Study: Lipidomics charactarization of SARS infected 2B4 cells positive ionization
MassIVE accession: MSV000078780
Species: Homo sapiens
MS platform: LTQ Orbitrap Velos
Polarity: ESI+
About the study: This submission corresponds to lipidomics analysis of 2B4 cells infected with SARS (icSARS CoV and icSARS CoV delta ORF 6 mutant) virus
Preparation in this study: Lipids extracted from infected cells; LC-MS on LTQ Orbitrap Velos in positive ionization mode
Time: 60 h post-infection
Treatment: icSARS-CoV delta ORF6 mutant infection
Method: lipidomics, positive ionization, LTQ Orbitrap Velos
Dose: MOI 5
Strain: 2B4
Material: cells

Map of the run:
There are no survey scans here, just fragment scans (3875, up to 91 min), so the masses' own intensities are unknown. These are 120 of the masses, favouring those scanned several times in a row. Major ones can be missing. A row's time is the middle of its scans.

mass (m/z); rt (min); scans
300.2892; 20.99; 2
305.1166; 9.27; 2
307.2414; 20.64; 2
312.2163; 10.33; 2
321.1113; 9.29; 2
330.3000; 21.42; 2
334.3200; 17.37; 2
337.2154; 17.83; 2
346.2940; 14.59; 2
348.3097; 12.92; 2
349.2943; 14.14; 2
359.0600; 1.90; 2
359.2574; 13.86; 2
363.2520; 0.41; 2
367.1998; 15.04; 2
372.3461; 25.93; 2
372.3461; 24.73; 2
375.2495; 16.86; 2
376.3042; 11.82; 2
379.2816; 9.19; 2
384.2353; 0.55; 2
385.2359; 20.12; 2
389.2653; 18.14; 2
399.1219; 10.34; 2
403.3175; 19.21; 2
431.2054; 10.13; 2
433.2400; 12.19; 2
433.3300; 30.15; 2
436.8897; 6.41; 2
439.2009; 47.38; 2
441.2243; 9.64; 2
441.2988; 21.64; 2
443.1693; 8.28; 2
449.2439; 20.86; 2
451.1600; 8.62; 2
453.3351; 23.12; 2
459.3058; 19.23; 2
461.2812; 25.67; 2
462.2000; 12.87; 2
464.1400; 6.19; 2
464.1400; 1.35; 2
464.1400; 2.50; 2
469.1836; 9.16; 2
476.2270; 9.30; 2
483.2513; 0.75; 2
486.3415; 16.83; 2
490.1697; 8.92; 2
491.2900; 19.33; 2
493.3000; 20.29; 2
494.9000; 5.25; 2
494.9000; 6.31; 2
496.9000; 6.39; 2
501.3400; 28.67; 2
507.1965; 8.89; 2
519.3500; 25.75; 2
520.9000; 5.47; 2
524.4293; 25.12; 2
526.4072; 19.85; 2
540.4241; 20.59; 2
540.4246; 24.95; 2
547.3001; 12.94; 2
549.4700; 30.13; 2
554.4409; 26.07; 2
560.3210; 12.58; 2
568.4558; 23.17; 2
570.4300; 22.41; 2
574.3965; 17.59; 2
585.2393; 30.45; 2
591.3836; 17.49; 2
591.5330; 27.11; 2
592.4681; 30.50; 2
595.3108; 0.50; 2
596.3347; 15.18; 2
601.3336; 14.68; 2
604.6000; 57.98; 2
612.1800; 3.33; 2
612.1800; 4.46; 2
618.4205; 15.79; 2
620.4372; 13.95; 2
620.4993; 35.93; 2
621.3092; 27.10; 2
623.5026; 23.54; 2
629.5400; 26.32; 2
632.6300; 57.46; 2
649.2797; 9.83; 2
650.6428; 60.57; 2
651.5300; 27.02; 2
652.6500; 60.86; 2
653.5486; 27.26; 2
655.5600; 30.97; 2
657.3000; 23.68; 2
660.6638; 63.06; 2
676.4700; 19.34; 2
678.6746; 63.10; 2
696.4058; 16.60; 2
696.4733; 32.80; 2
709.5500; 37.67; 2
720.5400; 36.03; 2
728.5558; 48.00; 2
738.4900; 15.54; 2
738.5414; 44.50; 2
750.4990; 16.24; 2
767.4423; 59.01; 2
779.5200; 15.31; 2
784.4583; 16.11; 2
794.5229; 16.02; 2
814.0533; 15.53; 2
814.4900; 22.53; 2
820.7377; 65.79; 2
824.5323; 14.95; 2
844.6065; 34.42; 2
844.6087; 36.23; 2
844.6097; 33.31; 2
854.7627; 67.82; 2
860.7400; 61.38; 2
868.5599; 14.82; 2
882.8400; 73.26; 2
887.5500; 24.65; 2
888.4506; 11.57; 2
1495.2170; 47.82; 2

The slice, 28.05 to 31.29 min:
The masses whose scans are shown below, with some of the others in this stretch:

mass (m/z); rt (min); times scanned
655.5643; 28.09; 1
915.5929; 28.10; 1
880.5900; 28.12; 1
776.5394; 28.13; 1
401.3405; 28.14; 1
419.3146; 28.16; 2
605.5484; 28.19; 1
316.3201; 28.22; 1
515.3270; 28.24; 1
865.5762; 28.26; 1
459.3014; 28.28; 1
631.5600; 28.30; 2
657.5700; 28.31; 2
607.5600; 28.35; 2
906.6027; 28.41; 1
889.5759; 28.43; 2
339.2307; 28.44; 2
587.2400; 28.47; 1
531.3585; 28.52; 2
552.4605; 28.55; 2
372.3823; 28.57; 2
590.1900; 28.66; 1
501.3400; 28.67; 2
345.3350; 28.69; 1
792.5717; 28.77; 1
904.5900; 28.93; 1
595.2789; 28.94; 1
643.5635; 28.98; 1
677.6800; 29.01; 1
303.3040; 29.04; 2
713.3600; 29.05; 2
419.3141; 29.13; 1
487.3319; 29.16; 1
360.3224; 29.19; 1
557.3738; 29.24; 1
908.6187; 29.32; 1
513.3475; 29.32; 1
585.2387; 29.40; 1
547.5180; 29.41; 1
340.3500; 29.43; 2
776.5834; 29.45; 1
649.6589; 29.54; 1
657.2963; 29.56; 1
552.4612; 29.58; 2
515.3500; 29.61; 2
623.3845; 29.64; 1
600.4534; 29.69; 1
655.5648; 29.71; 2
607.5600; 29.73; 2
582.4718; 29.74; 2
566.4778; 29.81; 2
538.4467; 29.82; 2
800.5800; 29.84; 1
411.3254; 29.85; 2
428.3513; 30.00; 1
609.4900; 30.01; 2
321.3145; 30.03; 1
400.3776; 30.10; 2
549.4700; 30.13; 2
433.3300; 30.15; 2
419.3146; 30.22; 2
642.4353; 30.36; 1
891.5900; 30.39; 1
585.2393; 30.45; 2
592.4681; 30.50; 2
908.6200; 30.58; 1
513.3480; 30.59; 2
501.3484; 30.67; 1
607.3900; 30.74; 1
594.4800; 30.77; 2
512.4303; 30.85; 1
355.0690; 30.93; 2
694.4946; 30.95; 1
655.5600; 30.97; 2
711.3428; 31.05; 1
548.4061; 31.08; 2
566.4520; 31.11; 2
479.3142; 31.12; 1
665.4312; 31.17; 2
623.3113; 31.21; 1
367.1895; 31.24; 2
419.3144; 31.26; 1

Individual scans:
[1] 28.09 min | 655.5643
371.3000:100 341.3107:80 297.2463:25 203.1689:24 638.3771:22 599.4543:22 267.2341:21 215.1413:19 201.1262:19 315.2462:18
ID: Ion formula C43H75O4+; adduct and structure open. This scan alone may not settle the call. Some main peaks are unassigned, so the spectrum may be mixed.

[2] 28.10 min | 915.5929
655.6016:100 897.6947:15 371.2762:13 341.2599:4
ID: Probably PI 40:4, C49H87O13P, as [M+H]+. This scan alone may not settle the call. (p = 0.71).
Peak assignments: 655.6016 C44H79O3+

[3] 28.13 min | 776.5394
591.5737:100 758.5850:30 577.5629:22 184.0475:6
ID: Ion formula probably C41H79NO10P+. This scan alone may not settle the call. (p = 0.89).
Peak assignments: 591.5737 C39H75O3+ loss of C2H4NO7P

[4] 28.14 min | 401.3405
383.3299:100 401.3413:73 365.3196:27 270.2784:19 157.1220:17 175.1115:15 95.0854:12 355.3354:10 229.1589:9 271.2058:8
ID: Ion formula C27H45O2+; adduct and structure open. (p = 1.00).
Peak assignments: 95.0854 C7H11+; 157.1220 C9H17O2+; 175.1115 C12H15O+; 229.1589 C16H21O+ loss of C11H24O; 271.2058 C19H27O+ loss of C8H18O; 355.3354 C26H43+ loss of CH2O2; 365.3196 C27H41+ loss of 2 H2O; 383.3299 C27H43O+ loss of H2O; 401.3413 C27H45O2+ precursor

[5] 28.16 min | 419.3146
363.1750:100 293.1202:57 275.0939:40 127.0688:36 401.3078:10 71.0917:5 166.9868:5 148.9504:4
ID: Ion formula C26H43O4+; adduct and structure open. This scan alone may not settle the call. Some main peaks are unassigned, so the spectrum may be mixed.

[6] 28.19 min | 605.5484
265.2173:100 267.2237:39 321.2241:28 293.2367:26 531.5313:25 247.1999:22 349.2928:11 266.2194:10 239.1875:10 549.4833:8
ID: Ion formula C39H73O4+; adduct and structure open. This scan alone may not settle the call.

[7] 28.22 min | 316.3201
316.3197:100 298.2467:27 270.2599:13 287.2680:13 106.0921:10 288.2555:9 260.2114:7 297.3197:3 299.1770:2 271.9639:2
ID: Ion formula probably C19H42NO2+.

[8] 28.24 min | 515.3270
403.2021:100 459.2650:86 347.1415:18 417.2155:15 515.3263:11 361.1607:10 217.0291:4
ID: Likely formula C31H47O4P ([M+H]+, ion C31H48O4P+). (p = 0.84).
Peak assignments: 347.1415 C19H24O4P+ loss of C12H24; 403.2021 C23H32O4P+ loss of C8H16; 459.2650 C27H40O4P+ loss of C4H8; 515.3263 C31H48O4P+ precursor

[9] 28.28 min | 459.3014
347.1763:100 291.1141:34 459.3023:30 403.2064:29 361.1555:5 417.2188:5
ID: Likely formula C28H43O3P ([M+H]+, ion C28H44O3P+). (p = 0.80).
Peak assignments: 291.1141 C16H20O3P+ loss of C12H24; 347.1763 C20H28O3P+ loss of C8H16; 459.3023 C28H44O3P+ precursor
Candidates for C28H43O3P [M+H]+, with the chance of each: bis(2,4-ditert-butylphenyl) hydrogen phosphite, CC(C)(C)c1ccc(OP(O)Oc2ccc(C(C)(C)C)cc2C(C)(C)C)c(C(C)(C)C)c1, p=0.24; CC(C)(C)CC(C)(C)c1ccc(OP(O)Oc2ccc(C(C)(C)CC(C)(C)C)cc2)cc1, p=0.05; bis(3,4-ditert-butylphenyl) hydrogen phosphite, CC(C)(C)c1ccc(OP(O)Oc2ccc(C(C)(C)C)c(C(C)(C)C)c2)cc1C(C)(C)C, p=0.05; bis(4-tert-butylphenyl) 2-ethylhexyl phosphite, CCCCC(CC)COP(Oc1ccc(C(C)(C)C)cc1)Oc1ccc(C(C)(C)C)cc1, p=0.04; bis(2,6-ditert-butylphenyl) hydrogen phosphite, CC(C)(C)c1cccc(C(C)(C)C)c1OP(O)Oc1c(C(C)(C)C)cccc1C(C)(C)C, p=0.04; something else, p=0.58

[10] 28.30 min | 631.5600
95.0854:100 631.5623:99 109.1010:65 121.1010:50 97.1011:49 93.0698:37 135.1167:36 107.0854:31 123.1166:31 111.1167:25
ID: Small ions: 135.1167 C10H15+, 123.1166 C9H15+, 121.1010 C9H13+, 111.1167 C8H15+, 109.1010 C8H13+, 107.0854 C8H11+, 97.1011 C7H13+, 95.0854 C7H11+, 93.0698 C7H9+. Ranked ion formulas (unconfirmed): C36H75N2O6+ 0.16. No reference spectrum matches.

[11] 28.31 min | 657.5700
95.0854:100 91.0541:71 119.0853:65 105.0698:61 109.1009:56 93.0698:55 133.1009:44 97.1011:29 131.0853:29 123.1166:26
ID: Small ions: 133.1009 C10H13+, 131.0853 C10H11+, 123.1166 C9H15+, 119.0853 C9H11+, 109.1009 C8H13+, 105.0698 C8H9+, 97.1011 C7H13+, 95.0854 C7H11+, 93.0698 C7H9+, 91.0541 C7H7+. Often a marker: 91.0541 (benzyl or tropylium); isomers are possible. Formula: undetermined. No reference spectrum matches.

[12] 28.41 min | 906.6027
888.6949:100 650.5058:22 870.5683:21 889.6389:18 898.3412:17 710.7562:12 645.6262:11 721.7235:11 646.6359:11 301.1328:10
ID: Ion formula probably C47H89NO13P+. This ion alone may not settle the call. Some main peaks are unassigned, so the spectrum may be mixed.

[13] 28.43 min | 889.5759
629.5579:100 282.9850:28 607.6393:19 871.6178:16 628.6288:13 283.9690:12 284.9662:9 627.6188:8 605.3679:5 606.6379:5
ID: Ion formula probably C47H86O13P+.

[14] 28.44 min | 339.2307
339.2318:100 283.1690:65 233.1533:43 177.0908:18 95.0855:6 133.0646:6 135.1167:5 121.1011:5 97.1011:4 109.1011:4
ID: Likely formula C23H30O2 ([M+H]+, ion C23H31O2+). (p = 0.95).
Peak assignments: 95.0855 C7H11+; 97.1011 C7H13+; 109.1011 C8H13+; 121.1011 C9H13+; 133.0646 C9H9O+; 135.1167 C10H15+; 177.0908 C11H13O2+ loss of C12H18; 233.1533 C15H21O2+ loss of C8H10; 283.1690 C19H23O2+ loss of C4H8; 339.2318 C23H31O2+ precursor

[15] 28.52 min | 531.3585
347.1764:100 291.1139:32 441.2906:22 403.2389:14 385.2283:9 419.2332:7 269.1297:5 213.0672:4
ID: Likely formula C32H51O4P ([M+H]+, ion C32H52O4P+). (p = 0.74). Class: Benzene and substituted derivatives.
Peak assignments: 213.0672 C10H14O3P+; 269.1297 C14H22O3P+; 291.1139 C16H20O3P+; 347.1764 C20H28O3P+ loss of C12H24O; 403.2389 C24H36O3P+ loss of C8H16O; 419.2332 C24H36O4P+ loss of C8H16
Candidates for C32H51O4P [M+H]+, with the chance of each: CC(C)(C)c1ccc(OP(OCCCCO)Oc2ccc(C(C)(C)C)cc2C(C)(C)C)c(C(C)(C)C)c1 (in silico), p=0.15; something else, p=0.85

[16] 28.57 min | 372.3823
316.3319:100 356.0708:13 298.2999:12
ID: Ion formula probably C23H50NO2+.

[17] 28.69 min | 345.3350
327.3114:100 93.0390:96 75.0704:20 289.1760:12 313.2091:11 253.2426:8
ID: Ion formula probably C21H45O3+. This scan alone may not settle the call. Some main peaks are unassigned, so the spectrum may be mixed.

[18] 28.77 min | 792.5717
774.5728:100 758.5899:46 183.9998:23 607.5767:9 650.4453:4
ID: Ion formula probably C42H83NO10P+. This scan alone may not settle the call.

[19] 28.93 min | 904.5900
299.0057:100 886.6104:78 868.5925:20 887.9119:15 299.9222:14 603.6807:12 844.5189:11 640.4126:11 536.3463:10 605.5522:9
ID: Ion formula probably C47H87NO13P+. This scan alone may not settle the call.

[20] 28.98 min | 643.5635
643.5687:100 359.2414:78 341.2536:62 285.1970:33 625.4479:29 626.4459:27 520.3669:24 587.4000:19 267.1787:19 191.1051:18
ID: Ion formula probably C42H75O4+. This scan alone may not settle the call. Some main peaks are unassigned, so the spectrum may be mixed.

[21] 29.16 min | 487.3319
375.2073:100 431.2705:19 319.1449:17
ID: Likely formula C30H47O3P ([M+H]+, ion C30H48O3P+). (p = 0.97).
Peak assignments: 319.1449 C18H24O3P+ loss of C12H24; 375.2073 C22H32O3P+ loss of C8H16; 431.2705 C26H40O3P+ loss of C4H8
Candidates for C30H47O3P [M+H]+, with the chance of each: CCP(=O)(Oc1ccc(C(C)(C)C)cc1C(C)(C)C)Oc1ccc(C(C)(C)C)cc1C(C)(C)C (in silico), p=0.08; bis(2,4-ditert-butyl-6-methylphenyl) hydrogen phosphite, Cc1cc(C(C)(C)C)cc(C(C)(C)C)c1OP(O)Oc1c(C)cc(C(C)(C)C)cc1C(C)(C)C, p=0.06; bis(2,4-ditert-butylphenyl) ethyl phosphite, CCOP(Oc1ccc(C(C)(C)C)cc1C(C)(C)C)Oc1ccc(C(C)(C)C)cc1C(C)(C)C, p=0.04; bis(2,6-ditert-butyl-4-methylphenyl) hydrogen phosphite, Cc1cc(C(C)(C)C)c(OP(O)Oc2c(C(C)(C)C)cc(C)cc2C(C)(C)C)c(C(C)(C)C)c1, p=0.04; something else, p=0.78

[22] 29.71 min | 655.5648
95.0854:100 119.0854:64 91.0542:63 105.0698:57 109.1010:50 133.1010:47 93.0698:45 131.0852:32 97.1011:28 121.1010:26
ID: Likely formula C43H76O5 ([M+H-H2O]+, ion C43H75O4+). (p = 0.97).
Peak assignments: 91.0542 C7H7+; 93.0698 C7H9+; 95.0854 C7H11+; 97.1011 C7H13+; 105.0698 C8H9+; 109.1010 C8H13+; 119.0854 C9H11+; 121.1010 C9H13+; 131.0852 C10H11+; 133.1010 C10H13+

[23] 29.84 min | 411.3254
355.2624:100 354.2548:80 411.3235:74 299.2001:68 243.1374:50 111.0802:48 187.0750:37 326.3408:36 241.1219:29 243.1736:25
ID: Likely formula C28H42O2 ([M+H]+, ion C28H43O2+). (p = 0.90).
Peak assignments: 111.0802 C7H11O+; 187.0750 C12H11O2+; 241.1219 C16H17O2+ loss of C12H26; 243.1374 C16H19O2+ loss of C12H24; 243.1736 C17H23O+ loss of C11H20O; 299.2001 C20H27O2+ loss of C8H16; 354.2548 C24H34O2+•; 355.2624 C24H35O2+ loss of C4H8; 411.3235 C28H43O2+ precursor
Candidates for C28H42O2 [M+H]+, with the chance of each: 2,6-ditert-butyl-4-(3,5-ditert-butyl-4-hydroxyphenyl)phenol, CC(C)(C)c1cc(-c2cc(C(C)(C)C)c(O)c(C(C)(C)C)c2)cc(C(C)(C)C)c1O, p=0.23; CC(C)(C)C1=CC(C(C)(C)C)C=C(C2=CC(C(C)(C)C)C=C(C(C)(C)C)C2=O)C1=O, p=0.07; something else, p=0.70

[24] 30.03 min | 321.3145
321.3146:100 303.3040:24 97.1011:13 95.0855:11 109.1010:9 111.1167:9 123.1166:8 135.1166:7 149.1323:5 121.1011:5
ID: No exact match. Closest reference: Lactobacillic acid, CCCCCCC1CC1CCCCCCCCCC(=O)O ([M+H-H2O]+ 279.2682), shifted by +42.0470 (+C3H6). Ion formula C22H41O+.
Peak assignments: 95.0855 C7H11+; 97.1011 C7H13+; 109.1010 C8H13+; 111.1167 C8H15+; 121.1011 C9H13+; 123.1166 C9H15+ loss of C13H26O; 135.1166 C10H15+ loss of C12H26O; 149.1323 C11H17+ loss of C11H24O; 303.3040 C22H39+ loss of H2O; 321.3146 C22H41O+ precursor

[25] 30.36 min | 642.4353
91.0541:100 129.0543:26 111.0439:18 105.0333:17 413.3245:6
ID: Likely formula C38H56O7 ([M+NH4]+, ion C38H60NO7+). (p = 0.97).
Peak assignments: 91.0541 C7H7+; 105.0333 C7H5O+; 111.0439 C6H7O2+; 129.0543 C6H9O3+; 413.3245 C24H45O5+
Candidates for C38H56O7 [M+NH4]+, with the chance of each: CCCCCCCCCCCCCCCCCC(=O)OCC(O)C1OC(c2ccccc2)OC2COC(c3ccccc3)OC21, p=0.12; CC(C)CCCCCCCCCCCCCCC(=O)OCC(O)C1OC(c2ccccc2)OC2COC(c3ccccc3)OC21, p=0.04; something else, p=0.84

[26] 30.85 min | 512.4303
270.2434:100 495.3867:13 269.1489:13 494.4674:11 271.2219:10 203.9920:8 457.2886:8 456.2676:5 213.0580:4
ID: Ranked ion formulas (unconfirmed): C30H58NO5+ 0.29. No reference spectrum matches.

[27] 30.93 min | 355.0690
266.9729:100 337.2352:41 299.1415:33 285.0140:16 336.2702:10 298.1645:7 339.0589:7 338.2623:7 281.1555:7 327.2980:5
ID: Reads as siloxane background ion. This scan alone may not settle the call. (p = 0.93)

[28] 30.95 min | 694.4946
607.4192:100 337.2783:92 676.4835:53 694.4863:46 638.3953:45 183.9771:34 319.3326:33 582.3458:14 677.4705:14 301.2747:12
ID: Neutral losses: NH3 to 677.4705, H2O to 676.4835. Formula: undetermined. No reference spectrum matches.

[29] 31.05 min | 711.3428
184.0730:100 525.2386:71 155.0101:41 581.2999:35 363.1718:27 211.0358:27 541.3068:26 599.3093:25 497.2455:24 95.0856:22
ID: Small ions: 95.0856 C7H11+. Formula: undetermined. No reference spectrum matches.

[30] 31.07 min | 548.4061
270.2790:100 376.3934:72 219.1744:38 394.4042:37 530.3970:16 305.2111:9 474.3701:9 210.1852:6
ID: Neutral losses: H2O to 530.3970. Ranked ion formulas (unconfirmed): C31H54N3O5+ 0.44; C34H55NNaO3+ 0.08. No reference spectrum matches.

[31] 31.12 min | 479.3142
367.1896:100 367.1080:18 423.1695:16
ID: Ranked ion formulas (unconfirmed): C31H43O4+ 0.45. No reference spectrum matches.

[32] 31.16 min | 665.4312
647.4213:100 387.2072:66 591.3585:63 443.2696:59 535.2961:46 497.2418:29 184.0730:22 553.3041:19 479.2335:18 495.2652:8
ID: Neutral losses: H2O to 647.4213. Ranked ion formulas (unconfirmed): C43H57N2O4+ 0.20. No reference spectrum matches.

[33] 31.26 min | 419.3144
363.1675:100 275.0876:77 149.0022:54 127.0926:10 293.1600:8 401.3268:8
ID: Ion formula C26H43O4+; adduct and structure open. This scan alone may not settle the call. Some main peaks are unassigned, so the spectrum may be mixed.

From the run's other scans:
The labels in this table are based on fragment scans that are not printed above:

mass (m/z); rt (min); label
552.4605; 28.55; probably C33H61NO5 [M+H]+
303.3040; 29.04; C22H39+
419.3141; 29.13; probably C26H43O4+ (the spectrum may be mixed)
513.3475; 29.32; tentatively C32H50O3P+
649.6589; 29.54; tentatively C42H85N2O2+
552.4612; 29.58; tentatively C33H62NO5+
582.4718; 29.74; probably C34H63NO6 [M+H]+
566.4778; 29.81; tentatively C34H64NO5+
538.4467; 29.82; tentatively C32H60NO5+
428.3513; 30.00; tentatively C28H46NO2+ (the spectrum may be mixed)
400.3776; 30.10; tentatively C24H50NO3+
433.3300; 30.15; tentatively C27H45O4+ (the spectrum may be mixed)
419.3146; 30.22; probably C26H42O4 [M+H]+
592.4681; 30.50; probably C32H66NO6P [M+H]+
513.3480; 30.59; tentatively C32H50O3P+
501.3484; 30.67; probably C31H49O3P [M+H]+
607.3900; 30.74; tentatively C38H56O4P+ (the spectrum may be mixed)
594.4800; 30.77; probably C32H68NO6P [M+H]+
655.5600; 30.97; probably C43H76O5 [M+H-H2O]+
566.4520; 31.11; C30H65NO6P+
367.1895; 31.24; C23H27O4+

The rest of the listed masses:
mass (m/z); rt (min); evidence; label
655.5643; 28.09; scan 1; probably C43H75O4+ (the spectrum may be mixed)
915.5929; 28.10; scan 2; likely PI 40:4, C49H87O13P [M+H]+
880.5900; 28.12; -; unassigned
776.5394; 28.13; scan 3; tentatively C41H79NO10P+
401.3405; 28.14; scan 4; C27H45O2+
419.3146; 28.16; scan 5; probably C26H43O4+ (the spectrum may be mixed)
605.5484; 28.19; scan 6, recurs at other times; probably C39H73O4+ (perhaps background, or a peak's tail)
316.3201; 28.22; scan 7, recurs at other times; tentatively C19H42NO2+ (perhaps background, or a peak's tail)
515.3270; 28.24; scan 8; probably C31H47O4P [M+H]+
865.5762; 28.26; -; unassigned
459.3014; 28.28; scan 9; probably C28H43O3P [M+H]+
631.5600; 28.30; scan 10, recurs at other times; unassigned (perhaps background, or a peak's tail)
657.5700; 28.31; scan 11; unassigned
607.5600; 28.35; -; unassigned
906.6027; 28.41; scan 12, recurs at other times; tentatively C47H89NO13P+ (the spectrum may be mixed) (perhaps background, or a peak's tail)
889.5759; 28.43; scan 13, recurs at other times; tentatively C47H86O13P+ (perhaps background, or a peak's tail)
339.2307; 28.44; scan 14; probably C23H30O2 [M+H]+
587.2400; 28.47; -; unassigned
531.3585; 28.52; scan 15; probably C32H51O4P [M+H]+
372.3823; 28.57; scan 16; tentatively C23H50NO2+
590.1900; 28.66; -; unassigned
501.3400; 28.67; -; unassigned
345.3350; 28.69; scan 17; tentatively C21H45O3+ (the spectrum may be mixed)
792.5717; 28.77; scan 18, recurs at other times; tentatively C42H83NO10P+ (perhaps background, or a peak's tail)
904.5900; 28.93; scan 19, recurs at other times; tentatively C47H87NO13P+ (perhaps background, or a peak's tail)
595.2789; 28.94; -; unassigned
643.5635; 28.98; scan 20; tentatively C42H75O4+ (the spectrum may be mixed)
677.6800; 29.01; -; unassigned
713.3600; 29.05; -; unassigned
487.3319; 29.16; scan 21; probably C30H47O3P [M+H]+
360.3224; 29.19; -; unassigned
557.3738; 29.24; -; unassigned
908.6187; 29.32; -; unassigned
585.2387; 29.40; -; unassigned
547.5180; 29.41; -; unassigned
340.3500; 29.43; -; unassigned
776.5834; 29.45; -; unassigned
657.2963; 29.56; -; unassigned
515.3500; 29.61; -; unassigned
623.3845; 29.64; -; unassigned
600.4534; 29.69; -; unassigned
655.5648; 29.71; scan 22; probably C43H76O5 [M+H-H2O]+
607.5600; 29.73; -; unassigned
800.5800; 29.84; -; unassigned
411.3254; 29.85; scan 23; probably C28H42O2 [M+H]+
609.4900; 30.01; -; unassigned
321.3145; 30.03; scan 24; C22H41O+
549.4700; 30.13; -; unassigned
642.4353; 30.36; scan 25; probably C38H56O7 [M+NH4]+
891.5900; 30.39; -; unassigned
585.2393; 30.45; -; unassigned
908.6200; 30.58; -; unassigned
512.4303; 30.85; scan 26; unassigned
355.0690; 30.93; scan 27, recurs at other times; probably a siloxane background ion (perhaps background, or a peak's tail)
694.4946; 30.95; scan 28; unassigned
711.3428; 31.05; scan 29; unassigned
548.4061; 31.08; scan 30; unassigned
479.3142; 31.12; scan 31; unassigned
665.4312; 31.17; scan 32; unassigned
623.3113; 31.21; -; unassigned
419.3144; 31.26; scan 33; probably C26H43O4+ (the spectrum may be mixed)